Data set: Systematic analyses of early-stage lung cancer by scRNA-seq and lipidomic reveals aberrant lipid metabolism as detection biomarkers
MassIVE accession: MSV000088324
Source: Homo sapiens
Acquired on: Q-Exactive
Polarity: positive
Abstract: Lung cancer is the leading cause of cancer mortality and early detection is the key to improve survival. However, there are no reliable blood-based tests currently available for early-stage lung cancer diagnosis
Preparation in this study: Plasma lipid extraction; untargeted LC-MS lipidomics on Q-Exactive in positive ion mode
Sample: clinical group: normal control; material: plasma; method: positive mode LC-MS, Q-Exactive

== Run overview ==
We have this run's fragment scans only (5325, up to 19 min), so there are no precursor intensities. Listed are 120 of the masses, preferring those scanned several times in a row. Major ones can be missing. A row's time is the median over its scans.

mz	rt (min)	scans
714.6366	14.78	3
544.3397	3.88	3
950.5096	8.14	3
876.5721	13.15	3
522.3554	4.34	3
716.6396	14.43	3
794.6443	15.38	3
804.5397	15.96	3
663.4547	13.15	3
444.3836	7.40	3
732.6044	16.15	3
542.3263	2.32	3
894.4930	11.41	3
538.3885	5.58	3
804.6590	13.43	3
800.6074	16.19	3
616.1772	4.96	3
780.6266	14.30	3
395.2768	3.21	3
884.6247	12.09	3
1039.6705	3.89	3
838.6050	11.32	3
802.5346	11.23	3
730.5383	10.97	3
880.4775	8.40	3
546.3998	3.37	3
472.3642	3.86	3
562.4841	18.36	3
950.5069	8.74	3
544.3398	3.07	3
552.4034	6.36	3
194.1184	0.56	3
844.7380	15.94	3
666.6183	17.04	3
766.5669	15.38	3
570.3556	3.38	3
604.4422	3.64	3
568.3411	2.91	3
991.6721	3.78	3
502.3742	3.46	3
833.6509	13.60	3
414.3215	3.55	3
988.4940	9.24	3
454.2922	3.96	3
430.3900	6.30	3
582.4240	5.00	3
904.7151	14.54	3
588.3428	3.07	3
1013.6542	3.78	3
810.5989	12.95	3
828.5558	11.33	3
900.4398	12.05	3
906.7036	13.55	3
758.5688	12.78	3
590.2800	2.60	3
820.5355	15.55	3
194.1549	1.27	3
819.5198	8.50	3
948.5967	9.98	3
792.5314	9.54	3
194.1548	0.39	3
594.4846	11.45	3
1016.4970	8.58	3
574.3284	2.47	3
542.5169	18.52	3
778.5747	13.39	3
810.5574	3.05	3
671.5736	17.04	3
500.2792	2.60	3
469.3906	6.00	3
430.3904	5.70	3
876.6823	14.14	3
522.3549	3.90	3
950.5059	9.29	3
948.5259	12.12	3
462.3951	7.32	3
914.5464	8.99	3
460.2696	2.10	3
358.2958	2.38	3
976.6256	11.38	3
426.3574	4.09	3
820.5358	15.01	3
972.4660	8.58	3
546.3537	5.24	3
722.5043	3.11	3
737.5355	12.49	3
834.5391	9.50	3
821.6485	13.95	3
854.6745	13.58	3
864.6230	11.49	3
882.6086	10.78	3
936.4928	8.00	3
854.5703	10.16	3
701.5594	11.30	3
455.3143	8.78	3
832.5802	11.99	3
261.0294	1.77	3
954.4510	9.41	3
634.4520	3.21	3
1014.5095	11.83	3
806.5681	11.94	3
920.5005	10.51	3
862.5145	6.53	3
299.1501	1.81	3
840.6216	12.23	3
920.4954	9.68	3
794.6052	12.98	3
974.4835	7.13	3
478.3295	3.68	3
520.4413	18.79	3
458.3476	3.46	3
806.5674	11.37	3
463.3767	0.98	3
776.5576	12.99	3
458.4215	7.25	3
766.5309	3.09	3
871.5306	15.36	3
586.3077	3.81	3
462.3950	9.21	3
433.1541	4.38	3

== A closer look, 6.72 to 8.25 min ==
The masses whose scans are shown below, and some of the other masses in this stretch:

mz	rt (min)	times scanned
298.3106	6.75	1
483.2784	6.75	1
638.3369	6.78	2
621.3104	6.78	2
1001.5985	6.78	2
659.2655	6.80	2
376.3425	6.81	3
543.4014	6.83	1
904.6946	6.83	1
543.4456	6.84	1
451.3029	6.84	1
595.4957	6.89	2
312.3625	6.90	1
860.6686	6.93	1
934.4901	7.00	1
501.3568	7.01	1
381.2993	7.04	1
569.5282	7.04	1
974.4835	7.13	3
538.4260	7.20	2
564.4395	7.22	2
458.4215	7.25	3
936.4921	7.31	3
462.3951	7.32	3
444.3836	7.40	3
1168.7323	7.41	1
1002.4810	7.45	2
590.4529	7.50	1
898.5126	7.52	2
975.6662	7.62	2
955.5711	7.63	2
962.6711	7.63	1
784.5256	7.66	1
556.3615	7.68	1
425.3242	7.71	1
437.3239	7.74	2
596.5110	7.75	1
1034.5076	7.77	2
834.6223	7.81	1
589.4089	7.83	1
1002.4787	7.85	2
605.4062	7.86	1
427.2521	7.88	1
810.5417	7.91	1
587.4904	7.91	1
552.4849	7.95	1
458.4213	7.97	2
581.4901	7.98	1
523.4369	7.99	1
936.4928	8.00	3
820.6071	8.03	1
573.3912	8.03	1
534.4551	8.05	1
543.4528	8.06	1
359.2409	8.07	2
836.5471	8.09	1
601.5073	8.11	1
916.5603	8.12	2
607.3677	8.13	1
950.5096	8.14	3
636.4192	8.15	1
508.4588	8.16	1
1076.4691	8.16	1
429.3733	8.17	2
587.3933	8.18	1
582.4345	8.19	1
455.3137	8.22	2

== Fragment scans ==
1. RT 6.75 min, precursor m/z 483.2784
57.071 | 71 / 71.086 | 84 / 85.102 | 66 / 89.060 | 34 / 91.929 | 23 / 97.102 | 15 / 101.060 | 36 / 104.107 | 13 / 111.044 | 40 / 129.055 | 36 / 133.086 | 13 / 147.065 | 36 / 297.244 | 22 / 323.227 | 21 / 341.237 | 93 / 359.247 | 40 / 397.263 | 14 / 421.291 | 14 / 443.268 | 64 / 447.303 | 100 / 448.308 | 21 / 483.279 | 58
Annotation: Losses from the precursor: HCl to 447.303. Low-mass fragments fit 104.107 C5H14NO+, 97.102 C7H13+, 89.060 C4H9O2+, 85.102 C6H13+, 71.086 C5H11+, 57.071 C4H9+. Commonly read as 89.060 (polyethylene glycol unit), though other structures fit. No confident formula. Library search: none.

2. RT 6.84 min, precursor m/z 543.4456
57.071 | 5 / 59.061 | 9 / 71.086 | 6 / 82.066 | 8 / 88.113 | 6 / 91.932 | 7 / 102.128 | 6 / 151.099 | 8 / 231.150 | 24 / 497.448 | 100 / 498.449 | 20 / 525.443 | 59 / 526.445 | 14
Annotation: Low-mass fragments fit 102.128 C6H16N+, 88.113 C5H14N+, 82.066 C5H8N+, 71.086 C5H11+, 59.061 C2H7N2+, 57.071 C4H9+. No confident formula. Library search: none.

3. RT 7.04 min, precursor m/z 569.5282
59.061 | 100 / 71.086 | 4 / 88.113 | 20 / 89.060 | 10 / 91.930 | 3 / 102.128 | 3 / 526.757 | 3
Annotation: Ion formula probably C34H69N2O4+. Another ion of the same compound would help confirm this. Estimated probability 0.70.
Peak formulas, by exact mass:
- 59.061 = C2H7N2+
- 71.086 = C5H11+
- 88.113 = C5H14N+

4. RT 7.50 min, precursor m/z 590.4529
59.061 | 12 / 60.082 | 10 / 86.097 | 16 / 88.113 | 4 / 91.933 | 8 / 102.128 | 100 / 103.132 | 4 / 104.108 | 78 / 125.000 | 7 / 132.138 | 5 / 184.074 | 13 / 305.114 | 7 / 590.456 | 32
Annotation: Likely the lipid LPC O-24:2 (C32H64NO6P, [M+H]+). Estimated probability 0.81.
Peak formulas, by exact mass:
- 60.082 = C3H10N+
- 86.097 = C5H12N+
- 88.113 = C5H14N+
- 102.128 = C6H16N+
- 104.108 = C5H14NO+
- 125.000 = C2H6O4P+
- 132.138 = C7H18NO+
- 590.456 = C32H65NO6P+ precursor

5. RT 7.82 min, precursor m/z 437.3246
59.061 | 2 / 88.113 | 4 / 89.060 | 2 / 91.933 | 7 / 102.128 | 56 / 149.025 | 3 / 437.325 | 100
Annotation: Low-mass fragments fit 102.128 C6H16N+, 88.113 C5H14N+. No confident formula. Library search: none.

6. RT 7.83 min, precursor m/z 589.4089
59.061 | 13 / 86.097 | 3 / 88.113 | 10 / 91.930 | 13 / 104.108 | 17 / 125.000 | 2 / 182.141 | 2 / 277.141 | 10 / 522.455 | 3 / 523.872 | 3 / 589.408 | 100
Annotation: Low-mass fragments fit 104.108 C5H14NO+, 88.113 C5H14N+, 86.097 C5H12N+, 59.061 C2H7N2+. Commonly read as 104.108 (choline), 86.097 (leucine or isoleucine immonium), though other structures fit. No confident formula. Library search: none.

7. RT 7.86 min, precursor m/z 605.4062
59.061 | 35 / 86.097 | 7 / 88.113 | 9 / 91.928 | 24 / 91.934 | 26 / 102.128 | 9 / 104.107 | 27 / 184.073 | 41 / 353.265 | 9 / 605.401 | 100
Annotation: Low-mass fragments fit 104.107 C5H14NO+, 102.128 C6H16N+, 88.113 C5H14N+, 86.097 C5H12N+, 59.061 C2H7N2+. Commonly read as 104.107 (choline), though other structures fit. No confident formula. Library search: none.

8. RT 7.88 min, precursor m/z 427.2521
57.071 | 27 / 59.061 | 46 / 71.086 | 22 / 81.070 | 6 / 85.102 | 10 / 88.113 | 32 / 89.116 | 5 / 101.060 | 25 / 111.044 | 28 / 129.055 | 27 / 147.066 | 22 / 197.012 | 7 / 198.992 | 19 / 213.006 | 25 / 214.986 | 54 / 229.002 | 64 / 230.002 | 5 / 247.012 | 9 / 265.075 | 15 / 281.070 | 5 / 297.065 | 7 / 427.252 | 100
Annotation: Low-mass fragments fit 88.113 C5H14N+, 85.102 C6H13+, 81.070 C6H9+, 71.086 C5H11+, 59.061 C2H7N2+, 57.071 C4H9+. No confident formula. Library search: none.

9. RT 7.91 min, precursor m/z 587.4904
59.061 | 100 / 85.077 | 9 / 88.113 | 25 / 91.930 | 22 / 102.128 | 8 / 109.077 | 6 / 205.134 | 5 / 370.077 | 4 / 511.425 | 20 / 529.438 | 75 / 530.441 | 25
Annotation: Low-mass fragments fit 109.077 C6H9N2+, 102.128 C6H16N+, 88.113 C5H14N+, 85.077 C4H9N2+, 59.061 C2H7N2+. Formula candidates: C35H63N4O3+, score 0.12. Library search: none.

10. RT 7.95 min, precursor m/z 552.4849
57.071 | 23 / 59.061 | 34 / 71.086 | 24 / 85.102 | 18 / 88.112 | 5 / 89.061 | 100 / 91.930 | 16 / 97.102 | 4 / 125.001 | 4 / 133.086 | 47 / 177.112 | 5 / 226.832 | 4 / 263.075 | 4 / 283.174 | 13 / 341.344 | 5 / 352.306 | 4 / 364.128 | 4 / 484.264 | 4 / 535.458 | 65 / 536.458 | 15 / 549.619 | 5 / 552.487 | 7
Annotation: Tentatively CCCCCCCCCCCCCCCCCCOCCOCCOCCOCCOCCOCCO or a related isomer (C30H62O7, [M+NH4]+). Estimated probability 0.64.
Peak formulas, by exact mass:
- 57.071 = C4H9+
- 71.086 = C5H11+
- 85.102 = C6H13+
- 535.458 = C30H63O7+ (loss of NH3)
- 536.458 = C29H62NO7+ (loss of CH4)
- 552.487 = C30H66NO7+ precursor

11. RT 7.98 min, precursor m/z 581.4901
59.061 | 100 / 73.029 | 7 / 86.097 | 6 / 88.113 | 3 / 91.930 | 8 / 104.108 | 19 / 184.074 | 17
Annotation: Low-mass fragments fit 104.108 C5H14NO+, 86.097 C5H12N+, 73.029 C3H5O2+, 59.061 C2H7N2+. Commonly read as 104.108 (choline), though other structures fit. Formula candidates: C34H65N2O5+, score 0.31. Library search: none.

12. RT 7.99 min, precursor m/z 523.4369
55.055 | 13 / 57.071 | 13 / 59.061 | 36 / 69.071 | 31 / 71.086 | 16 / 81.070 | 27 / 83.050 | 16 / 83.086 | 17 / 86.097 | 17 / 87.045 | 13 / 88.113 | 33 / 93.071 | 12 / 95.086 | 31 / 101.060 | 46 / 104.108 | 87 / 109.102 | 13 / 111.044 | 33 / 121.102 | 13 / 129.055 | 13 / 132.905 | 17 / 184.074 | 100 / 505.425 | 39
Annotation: Low-mass fragments fit 121.102 C9H13+, 109.102 C8H13+, 104.108 C5H14NO+, 95.086 C7H11+, 93.071 C7H9+, 88.113 C5H14N+, 87.045 C4H7O2+, 86.097 C5H12N+, 83.086 C6H11+, 81.070 C6H9+, 71.086 C5H11+, 69.071 C5H9+, 59.061 C2H7N2+, 57.071 C4H9+, 55.055 C4H7+. Commonly read as 104.108 (choline), though other structures fit. No confident formula. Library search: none.

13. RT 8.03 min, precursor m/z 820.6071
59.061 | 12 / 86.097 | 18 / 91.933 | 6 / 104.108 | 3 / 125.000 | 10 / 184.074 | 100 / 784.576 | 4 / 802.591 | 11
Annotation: Low-mass fragments fit 86.097 C5H12N+, 59.061 C2H7N2+. No confident formula. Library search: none.

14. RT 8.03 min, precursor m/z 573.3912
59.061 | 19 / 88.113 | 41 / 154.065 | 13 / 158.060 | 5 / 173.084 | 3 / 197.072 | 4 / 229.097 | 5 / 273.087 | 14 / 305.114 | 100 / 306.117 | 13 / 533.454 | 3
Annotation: Low-mass fragments fit 88.113 C5H14N+, 59.061 C2H7N2+. Formula candidates: C33H53N2O6+, score 0.13. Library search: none.

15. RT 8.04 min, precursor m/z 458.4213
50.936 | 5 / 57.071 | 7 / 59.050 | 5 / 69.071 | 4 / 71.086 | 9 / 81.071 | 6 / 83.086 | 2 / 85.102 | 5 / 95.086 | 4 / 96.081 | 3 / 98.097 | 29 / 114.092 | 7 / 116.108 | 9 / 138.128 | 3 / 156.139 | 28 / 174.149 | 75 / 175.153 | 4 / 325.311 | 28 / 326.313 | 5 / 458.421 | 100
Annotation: Likely formula C27H55NO4 ([M+H]+, ion C27H56NO4+). Estimated probability 0.88.
Ranked candidates for C27H55NO4 [M+H]+:
- CCCCCCCCCCCCCCCCCC(=O)OC(C)CN(CC(C)O)CC(C)O (in silico) 10%
- not listed 90%
Peak formulas, by exact mass:
- 57.071 = C4H9+
- 59.050 = C3H7O+
- 69.071 = C5H9+
- 71.086 = C5H11+
- 81.071 = C6H9+
- 85.102 = C6H13+
- 95.086 = C7H11+
- 98.097 = C6H12N+
- 114.092 = C6H12NO+
- 116.108 = C6H14NO+
- 156.139 = C9H18NO+
- 174.149 = C9H20NO2+
- 325.311 = C21H41O2+
- 458.421 = C27H56NO4+ precursor

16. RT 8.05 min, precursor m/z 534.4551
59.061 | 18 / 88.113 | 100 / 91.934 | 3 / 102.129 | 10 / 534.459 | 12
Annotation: Low-mass fragments fit 102.129 C6H16N+, 88.113 C5H14N+, 59.061 C2H7N2+. No confident formula. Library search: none.

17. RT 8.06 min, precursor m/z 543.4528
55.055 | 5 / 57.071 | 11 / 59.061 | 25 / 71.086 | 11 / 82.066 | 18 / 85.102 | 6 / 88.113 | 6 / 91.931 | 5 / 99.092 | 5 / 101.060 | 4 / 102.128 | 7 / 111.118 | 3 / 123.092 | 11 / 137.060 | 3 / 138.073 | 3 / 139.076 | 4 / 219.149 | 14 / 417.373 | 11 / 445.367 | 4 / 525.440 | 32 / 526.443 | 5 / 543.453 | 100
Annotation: Low-mass fragments fit 111.118 C8H15+, 102.128 C6H16N+, 99.092 C5H11N2+, 88.113 C5H14N+, 85.102 C6H13+, 82.066 C5H8N+, 71.086 C5H11+, 59.061 C2H7N2+, 57.071 C4H9+, 55.055 C4H7+. No confident formula. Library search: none.

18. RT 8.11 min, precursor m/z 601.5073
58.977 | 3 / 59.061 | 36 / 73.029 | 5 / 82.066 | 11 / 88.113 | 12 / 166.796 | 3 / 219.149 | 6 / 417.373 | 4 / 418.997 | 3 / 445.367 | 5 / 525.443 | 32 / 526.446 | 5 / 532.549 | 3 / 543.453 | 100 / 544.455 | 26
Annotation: Low-mass fragments fit 88.113 C5H14N+, 82.066 C5H8N+, 59.061 C2H7N2+. No confident formula. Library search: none.

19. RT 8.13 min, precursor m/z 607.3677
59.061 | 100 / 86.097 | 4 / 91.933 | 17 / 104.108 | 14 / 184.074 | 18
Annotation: Low-mass fragments fit 104.108 C5H14NO+, 59.061 C2H7N2+. No confident formula. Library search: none.

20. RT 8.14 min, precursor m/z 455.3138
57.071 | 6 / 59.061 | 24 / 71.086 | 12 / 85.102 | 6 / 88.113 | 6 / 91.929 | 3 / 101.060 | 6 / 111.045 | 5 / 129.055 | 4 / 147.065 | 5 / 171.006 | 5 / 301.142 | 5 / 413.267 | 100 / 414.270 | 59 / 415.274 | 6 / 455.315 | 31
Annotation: Ion formula probably C27H44NaO4+. Estimated probability 0.58.
Ranked candidates for C27H44O4 [M+Na]+:
- 1-O-hexadecyl 2-O-propan-2-yl benzene-1,2-dicarboxylate, CCCCCCCCCCCCCCCCOC(=O)c1ccccc1C(=O)OC(C)C 29%
- not listed 71%
Peak formulas, by exact mass:
- 57.071 = C4H9+
- 71.086 = C5H11+
- 85.102 = C6H13+
- 101.060 = C5H9O2+
- 111.045 = C6H7O2+
- 147.065 = C6H11O4+
- 301.142 = C16H22NaO4+
- 413.267 = C24H38NaO4+ (loss of C3H6)
- 455.315 = C27H44NaO4+ precursor

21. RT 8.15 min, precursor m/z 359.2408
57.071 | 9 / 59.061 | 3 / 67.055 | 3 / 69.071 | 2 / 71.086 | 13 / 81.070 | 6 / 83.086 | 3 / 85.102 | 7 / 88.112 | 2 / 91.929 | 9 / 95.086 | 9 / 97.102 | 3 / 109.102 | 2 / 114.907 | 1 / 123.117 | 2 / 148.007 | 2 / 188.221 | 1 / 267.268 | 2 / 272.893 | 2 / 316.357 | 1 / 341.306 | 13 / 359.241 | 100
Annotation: Likely formula C17H36O6 ([M+Na]+, ion C17H36NaO6+). Another ion of the same compound would help confirm this. Estimated probability 0.88.
Peak formulas, by exact mass:
- 57.071 = C4H9+
- 67.055 = C5H7+
- 69.071 = C5H9+
- 71.086 = C5H11+
- 81.070 = C6H9+
- 83.086 = C6H11+
- 85.102 = C6H13+
- 95.086 = C7H11+
- 97.102 = C7H13+
- 109.102 = C8H13+
- 123.117 = C9H15+
- 359.241 = C17H36NaO6+ precursor

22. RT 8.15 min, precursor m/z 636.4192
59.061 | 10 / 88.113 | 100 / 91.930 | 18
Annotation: Low-mass fragments fit 88.113 C5H14N+, 59.061 C2H7N2+. No confident formula. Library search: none.

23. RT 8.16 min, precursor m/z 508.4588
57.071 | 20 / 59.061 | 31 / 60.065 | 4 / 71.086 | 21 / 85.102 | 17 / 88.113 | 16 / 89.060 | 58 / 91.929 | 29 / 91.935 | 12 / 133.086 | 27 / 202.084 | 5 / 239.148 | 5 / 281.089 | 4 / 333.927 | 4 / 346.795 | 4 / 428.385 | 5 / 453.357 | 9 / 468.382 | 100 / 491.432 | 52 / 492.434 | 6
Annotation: Likely formula C28H58O6 ([M+NH4]+, ion C28H62NO6+). Estimated probability 0.75.
Ranked candidates for C28H58O6 [M+NH4]+:
- 2-[2-[2-[2-(2-octadecoxyethoxy)ethoxy]ethoxy]ethoxy]ethanol, CCCCCCCCCCCCCCCCCCOCCOCCOCCOCCOCCO 49%
- not listed 51%
Peak formulas, by exact mass:
- 57.071 = C4H9+
- 71.086 = C5H11+
- 85.102 = C6H13+
- 491.432 = C28H59O6+ (loss of NH3)

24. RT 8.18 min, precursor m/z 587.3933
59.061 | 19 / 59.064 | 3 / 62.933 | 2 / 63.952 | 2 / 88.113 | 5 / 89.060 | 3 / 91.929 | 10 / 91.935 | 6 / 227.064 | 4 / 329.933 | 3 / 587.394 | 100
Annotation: Ion formula probably C33H56NaO7+. Another ion of the same compound would help confirm this.

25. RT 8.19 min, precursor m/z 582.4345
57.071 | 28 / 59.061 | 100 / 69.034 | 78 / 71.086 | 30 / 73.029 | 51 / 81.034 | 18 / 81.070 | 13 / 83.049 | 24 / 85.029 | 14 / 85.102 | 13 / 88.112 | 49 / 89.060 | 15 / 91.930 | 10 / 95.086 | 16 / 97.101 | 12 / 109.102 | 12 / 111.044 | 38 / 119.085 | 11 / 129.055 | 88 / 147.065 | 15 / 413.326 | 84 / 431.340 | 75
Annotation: Ion formula probably C33H60NO7+. Estimated probability 0.50.
Peak formulas, by exact mass:
- 57.071 = C4H9+
- 69.034 = C4H5O+
- 71.086 = C5H11+
- 73.029 = C3H5O2+
- 81.034 = C5H5O+
- 81.070 = C6H9+
- 83.049 = C5H7O+
- 85.029 = C4H5O2+
- 85.102 = C6H13+
- 95.086 = C7H11+
- 97.101 = C7H13+
- 109.102 = C8H13+
- 111.044 = C6H7O2+
- 119.085 = C9H11+
- 129.055 = C6H9O3+
- 147.065 = C6H11O4+
- 413.326 = C24H45O5+
- 431.340 = C24H47O6+

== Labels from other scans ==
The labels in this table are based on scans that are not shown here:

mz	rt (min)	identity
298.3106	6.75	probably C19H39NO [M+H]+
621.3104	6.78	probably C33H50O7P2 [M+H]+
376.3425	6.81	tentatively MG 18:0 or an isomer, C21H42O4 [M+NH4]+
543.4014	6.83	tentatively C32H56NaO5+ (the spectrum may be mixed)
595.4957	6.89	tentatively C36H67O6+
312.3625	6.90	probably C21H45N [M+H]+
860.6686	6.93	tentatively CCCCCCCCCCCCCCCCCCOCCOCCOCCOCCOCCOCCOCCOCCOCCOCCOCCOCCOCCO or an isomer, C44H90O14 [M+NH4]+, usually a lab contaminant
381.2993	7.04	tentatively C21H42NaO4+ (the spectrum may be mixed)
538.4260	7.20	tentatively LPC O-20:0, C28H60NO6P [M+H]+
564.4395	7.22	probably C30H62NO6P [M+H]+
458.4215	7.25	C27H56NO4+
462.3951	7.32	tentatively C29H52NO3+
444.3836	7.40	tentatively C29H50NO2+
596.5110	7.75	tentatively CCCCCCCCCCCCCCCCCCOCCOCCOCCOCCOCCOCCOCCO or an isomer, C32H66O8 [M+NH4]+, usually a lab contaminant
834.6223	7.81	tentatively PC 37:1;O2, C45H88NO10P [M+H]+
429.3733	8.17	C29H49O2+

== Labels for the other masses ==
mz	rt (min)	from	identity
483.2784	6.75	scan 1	unlabelled
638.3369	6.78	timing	probably [M+NH4]+ of the molecule that gives 621.3104 (C33H50O7P2)
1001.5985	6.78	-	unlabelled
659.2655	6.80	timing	probably [M+K]+ of the molecule that gives 621.3104 (C33H50O7P2)
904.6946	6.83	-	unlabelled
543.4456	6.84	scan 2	unlabelled
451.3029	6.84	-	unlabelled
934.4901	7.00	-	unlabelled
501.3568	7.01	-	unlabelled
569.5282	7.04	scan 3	tentatively C34H69N2O4+
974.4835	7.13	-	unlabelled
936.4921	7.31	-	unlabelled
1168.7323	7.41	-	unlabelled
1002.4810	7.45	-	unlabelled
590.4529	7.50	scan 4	likely LPC O-24:2, C32H64NO6P [M+H]+
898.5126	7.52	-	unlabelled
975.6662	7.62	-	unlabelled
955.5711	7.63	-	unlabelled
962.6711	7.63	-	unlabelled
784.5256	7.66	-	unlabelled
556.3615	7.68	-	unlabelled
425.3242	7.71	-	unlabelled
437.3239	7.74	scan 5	unlabelled
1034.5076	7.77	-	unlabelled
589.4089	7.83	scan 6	unlabelled
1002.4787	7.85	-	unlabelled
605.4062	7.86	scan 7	unlabelled
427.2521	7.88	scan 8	unlabelled
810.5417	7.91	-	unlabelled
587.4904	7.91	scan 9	unlabelled
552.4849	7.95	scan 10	tentatively CCCCCCCCCCCCCCCCCCOCCOCCOCCOCCOCCOCCO or an isomer, C30H62O7 [M+NH4]+, usually a lab contaminant
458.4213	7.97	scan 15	probably C27H55NO4 [M+H]+
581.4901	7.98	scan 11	unlabelled
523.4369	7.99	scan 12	unlabelled
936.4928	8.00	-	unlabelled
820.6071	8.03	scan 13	unlabelled
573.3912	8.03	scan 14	unlabelled
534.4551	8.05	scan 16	unlabelled
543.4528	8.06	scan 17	unlabelled
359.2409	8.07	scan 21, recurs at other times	probably C17H36O6 [M+Na]+ (perhaps background, or a peak's tail)
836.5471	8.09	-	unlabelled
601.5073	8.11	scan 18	unlabelled
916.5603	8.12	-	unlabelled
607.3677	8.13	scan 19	unlabelled
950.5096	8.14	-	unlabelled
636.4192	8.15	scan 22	unlabelled
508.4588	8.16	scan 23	probably C28H58O6 [M+NH4]+
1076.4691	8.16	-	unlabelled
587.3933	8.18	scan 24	tentatively C33H56NaO7+
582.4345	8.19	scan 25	tentatively C33H60NO7+
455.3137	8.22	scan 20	tentatively C27H44NaO4+

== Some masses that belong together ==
- At 6.78 min, 3 masses probably come from one molecule, C33H50O7P2: 621.3104 [M+H]+, 638.3369 [M+NH4]+ and 659.2655 [M+K]+.